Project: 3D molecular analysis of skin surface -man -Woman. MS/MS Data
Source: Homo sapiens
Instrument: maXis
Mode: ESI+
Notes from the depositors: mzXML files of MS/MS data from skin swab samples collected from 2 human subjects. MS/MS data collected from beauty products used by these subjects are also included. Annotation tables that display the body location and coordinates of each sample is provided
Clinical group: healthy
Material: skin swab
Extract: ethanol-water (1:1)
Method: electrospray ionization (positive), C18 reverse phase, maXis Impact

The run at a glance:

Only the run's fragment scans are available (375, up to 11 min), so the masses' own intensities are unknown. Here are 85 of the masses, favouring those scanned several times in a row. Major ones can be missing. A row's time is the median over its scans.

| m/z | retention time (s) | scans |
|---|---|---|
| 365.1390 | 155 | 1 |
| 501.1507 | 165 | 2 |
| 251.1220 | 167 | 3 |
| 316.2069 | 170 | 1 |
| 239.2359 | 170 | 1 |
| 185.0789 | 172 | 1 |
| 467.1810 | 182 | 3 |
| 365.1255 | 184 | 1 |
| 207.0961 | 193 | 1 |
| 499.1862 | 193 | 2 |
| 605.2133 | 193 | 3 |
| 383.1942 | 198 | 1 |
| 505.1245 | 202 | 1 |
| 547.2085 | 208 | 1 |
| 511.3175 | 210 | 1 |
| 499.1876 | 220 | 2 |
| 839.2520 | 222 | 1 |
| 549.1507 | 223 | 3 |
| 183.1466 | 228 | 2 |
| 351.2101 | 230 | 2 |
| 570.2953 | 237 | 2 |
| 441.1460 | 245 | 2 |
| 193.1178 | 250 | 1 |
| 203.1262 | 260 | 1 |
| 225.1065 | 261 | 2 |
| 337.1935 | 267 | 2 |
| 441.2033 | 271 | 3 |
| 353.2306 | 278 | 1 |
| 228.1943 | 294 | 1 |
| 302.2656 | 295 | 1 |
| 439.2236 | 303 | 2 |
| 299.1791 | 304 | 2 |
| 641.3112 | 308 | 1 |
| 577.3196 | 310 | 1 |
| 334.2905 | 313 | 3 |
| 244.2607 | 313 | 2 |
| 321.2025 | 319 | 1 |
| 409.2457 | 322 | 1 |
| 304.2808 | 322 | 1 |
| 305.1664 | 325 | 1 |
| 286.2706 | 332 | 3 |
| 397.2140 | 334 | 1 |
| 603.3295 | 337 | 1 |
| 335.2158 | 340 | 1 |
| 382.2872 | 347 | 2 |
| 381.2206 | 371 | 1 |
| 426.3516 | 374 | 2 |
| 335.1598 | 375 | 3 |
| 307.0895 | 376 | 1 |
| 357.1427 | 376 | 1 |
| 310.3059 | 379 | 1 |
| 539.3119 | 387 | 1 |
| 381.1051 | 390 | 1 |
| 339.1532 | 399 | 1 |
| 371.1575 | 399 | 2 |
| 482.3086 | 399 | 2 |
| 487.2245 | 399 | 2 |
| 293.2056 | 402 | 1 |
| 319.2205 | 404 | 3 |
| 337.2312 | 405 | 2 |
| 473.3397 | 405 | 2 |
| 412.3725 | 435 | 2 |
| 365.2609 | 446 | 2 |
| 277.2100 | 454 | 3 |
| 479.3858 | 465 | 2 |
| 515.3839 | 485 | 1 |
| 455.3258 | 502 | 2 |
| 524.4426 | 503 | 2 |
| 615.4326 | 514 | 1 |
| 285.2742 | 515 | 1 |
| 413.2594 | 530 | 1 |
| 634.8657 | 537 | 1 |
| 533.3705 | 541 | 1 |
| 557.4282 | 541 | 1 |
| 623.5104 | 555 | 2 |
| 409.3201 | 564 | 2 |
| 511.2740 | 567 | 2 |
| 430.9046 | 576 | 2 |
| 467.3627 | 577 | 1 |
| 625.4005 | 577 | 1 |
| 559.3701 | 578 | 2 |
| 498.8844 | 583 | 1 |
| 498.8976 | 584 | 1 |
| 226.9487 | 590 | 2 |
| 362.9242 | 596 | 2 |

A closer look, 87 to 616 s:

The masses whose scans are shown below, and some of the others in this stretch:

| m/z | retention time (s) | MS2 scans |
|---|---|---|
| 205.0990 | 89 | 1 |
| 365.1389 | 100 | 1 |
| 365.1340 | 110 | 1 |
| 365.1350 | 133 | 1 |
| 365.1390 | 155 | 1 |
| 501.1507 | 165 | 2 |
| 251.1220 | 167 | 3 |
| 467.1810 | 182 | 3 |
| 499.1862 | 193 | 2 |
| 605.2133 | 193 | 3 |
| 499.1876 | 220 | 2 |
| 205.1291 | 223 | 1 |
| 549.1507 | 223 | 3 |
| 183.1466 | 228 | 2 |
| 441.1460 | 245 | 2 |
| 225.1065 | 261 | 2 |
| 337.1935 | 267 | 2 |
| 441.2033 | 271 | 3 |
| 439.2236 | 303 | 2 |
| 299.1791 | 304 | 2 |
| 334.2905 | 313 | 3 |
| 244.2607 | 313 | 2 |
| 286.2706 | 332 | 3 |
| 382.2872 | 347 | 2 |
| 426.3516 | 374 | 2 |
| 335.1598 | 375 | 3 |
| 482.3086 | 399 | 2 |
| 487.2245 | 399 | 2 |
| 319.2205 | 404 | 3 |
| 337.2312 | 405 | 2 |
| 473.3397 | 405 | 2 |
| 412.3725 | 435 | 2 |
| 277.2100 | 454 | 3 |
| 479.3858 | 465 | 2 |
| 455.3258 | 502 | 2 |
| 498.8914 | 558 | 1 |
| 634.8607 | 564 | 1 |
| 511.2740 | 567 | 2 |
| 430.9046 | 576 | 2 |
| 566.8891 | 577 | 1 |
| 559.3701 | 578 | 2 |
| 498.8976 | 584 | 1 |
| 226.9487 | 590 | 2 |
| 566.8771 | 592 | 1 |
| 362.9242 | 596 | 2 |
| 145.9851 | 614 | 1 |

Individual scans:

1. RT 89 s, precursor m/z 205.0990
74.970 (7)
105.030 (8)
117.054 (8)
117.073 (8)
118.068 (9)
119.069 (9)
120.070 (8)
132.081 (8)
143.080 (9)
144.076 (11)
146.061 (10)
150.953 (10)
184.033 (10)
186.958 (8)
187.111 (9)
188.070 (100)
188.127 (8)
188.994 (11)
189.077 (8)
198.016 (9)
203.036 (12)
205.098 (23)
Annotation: Composition C11H13N2O2+; not identified further. (p = 0.92).
Peaks: m/z 132.081 C9H10N+ loss of C2H3NO2; m/z 146.061 C9H8NO+ loss of C2H5NO; m/z 188.070 C11H10NO2+ loss of NH3; m/z 205.098 C11H13N2O2+ (precursor)
Ranked candidates for C11H12N2O2 [M+H]+: Tryptophan, NC(Cc1c[nH]c2ccccc12)C(=O)O, p=26%; 2-(1H-indol-3-ylmethylamino)acetic acid, O=C(O)CNCc1c[nH]c2ccccc12, p=4%; something else, p=70%

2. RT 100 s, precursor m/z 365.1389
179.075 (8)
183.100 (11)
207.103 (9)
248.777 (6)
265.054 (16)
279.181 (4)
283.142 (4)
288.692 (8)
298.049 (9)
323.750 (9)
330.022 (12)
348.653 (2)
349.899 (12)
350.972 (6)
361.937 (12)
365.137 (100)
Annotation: Best ion formula, uncertain: C20H22NaO5+. Another ion of the same compound would help confirm this.

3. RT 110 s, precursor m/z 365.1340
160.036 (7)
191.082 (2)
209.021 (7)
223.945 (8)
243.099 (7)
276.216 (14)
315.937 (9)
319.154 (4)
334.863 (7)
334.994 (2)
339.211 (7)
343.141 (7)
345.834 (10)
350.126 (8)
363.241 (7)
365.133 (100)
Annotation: Best ion formula, uncertain: C20H22NaO5+. Another ion of the same compound would help confirm this.

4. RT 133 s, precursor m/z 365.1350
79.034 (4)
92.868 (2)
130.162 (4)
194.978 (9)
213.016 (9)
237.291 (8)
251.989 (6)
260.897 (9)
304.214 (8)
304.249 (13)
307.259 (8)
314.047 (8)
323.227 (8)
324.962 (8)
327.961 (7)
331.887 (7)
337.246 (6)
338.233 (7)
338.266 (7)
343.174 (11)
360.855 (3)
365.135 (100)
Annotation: Best ion formula, uncertain: C20H22NaO5+. Another ion of the same compound would help confirm this.

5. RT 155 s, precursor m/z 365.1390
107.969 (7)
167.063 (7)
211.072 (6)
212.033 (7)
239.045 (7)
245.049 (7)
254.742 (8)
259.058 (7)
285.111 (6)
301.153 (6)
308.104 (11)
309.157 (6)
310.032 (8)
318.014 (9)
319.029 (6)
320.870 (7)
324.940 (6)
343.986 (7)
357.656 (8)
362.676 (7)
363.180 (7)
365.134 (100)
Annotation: Best ion formula, uncertain: C20H22NaO5+. Another ion of the same compound would help confirm this.

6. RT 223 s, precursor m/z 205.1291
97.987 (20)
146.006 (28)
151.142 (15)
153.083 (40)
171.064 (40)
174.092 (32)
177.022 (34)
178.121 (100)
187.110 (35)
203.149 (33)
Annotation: Best ion formula, uncertain: C10H18N2NaO+. Another ion of the same compound would help confirm this.

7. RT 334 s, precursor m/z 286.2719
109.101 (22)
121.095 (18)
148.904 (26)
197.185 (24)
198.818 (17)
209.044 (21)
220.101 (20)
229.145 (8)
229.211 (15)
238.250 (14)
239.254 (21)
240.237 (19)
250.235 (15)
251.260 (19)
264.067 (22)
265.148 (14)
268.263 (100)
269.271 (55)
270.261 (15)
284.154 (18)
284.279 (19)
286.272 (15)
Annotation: Composition C17H36NO2+; not identified further. Some main peaks are unassigned, so the spectrum may be mixed.

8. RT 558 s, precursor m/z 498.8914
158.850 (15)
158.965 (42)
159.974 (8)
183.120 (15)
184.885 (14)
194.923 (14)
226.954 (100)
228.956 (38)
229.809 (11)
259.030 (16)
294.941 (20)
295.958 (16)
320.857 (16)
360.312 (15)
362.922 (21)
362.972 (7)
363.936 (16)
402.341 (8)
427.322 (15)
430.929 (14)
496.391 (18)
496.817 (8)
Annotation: Reads as inorganic or metal-containing ion. (p = 0.65)

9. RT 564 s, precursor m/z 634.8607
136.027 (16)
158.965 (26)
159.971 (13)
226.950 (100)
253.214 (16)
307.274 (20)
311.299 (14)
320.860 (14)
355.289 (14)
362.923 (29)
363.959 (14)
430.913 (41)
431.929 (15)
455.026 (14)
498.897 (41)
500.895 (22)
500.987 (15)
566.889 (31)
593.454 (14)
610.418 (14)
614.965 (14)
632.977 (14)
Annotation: Reads as inorganic or metal-containing ion. (p = 0.65)

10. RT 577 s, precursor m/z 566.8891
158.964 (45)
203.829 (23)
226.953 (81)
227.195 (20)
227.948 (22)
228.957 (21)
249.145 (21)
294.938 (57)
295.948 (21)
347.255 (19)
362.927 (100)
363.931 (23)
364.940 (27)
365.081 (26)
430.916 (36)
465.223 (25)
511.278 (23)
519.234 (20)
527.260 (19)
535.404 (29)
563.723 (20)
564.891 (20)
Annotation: Reads as salt cluster ion. A better scan would help confirm this. (p = 0.66)

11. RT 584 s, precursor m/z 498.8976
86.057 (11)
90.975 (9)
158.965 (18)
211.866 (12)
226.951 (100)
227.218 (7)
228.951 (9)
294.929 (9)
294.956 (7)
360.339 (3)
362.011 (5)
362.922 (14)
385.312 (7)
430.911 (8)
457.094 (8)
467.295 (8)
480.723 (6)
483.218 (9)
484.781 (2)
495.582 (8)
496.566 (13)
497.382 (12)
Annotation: Reads as salt cluster ion. (p = 0.65)

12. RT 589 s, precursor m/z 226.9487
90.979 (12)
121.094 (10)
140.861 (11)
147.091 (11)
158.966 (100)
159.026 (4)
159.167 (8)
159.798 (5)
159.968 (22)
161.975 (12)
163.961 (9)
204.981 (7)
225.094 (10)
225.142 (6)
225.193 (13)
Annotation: Reads as salt cluster ion. (p = 0.65)

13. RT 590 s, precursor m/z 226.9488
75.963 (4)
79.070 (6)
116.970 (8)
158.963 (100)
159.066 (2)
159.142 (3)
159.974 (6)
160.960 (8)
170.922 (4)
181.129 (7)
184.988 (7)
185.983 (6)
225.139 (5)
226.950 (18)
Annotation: Reads as salt cluster ion. (p = 0.65)

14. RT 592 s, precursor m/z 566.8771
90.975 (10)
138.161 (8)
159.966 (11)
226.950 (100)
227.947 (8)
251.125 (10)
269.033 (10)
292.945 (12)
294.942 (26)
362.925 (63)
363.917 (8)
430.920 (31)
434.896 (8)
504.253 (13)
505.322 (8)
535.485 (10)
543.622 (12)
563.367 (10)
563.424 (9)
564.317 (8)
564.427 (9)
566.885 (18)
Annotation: Reads as inorganic or metal-containing ion. (p = 0.65)

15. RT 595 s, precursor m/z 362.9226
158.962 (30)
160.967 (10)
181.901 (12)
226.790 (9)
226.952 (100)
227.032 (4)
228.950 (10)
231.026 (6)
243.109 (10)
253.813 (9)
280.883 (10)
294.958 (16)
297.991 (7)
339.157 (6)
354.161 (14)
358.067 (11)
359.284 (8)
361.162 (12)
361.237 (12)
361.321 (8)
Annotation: Reads as salt cluster ion. A better scan would help confirm this. (p = 0.75)

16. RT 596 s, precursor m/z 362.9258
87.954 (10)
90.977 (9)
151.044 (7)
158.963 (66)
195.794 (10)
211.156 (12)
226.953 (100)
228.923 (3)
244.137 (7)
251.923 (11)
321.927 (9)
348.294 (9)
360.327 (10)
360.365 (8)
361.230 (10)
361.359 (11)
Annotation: Reads as salt cluster ion. (p = 0.65)

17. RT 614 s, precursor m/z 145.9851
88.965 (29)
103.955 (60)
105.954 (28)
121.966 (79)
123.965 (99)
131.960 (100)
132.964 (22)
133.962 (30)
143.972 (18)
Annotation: Reads as inorganic or metal-containing ion. (p = 0.80)

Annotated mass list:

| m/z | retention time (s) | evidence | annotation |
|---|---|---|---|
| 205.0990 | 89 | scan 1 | C11H13N2O2+ |
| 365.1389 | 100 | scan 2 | tentatively C20H22NaO5+ |
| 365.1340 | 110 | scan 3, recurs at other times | tentatively C20H22NaO5+ (perhaps background, or a peak's tail) |
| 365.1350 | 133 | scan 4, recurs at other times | tentatively C20H22NaO5+ (perhaps background, or a peak's tail) |
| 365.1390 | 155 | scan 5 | tentatively C20H22NaO5+ |
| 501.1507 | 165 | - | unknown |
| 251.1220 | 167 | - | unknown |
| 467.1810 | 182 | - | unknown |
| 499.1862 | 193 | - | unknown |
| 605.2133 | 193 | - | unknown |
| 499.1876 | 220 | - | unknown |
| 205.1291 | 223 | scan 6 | tentatively C10H18N2NaO+ |
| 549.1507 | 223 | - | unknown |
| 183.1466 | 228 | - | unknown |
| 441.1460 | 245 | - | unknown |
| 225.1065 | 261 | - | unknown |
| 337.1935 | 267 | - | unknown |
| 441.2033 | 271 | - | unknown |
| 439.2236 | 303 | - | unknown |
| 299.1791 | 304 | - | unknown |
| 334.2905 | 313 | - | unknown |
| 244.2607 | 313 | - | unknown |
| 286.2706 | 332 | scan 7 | probably C17H36NO2+ (the spectrum may be mixed) |
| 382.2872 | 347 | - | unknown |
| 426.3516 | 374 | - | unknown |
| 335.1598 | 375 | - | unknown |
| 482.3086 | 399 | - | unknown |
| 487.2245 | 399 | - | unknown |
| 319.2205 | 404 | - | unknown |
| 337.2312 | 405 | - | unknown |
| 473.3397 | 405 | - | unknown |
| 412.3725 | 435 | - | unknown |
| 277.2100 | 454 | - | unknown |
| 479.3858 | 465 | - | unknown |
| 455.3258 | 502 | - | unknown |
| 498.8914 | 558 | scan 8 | probably an inorganic or metal-containing ion |
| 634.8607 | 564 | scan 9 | probably an inorganic or metal-containing ion |
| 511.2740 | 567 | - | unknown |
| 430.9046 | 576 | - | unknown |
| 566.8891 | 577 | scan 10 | probably a salt cluster ion |
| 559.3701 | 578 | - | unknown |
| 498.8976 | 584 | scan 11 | probably a salt cluster ion |
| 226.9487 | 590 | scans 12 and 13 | probably a salt cluster ion |
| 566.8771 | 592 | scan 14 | probably an inorganic or metal-containing ion |
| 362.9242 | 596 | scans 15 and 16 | probably a salt cluster ion |
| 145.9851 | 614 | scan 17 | probably an inorganic or metal-containing ion |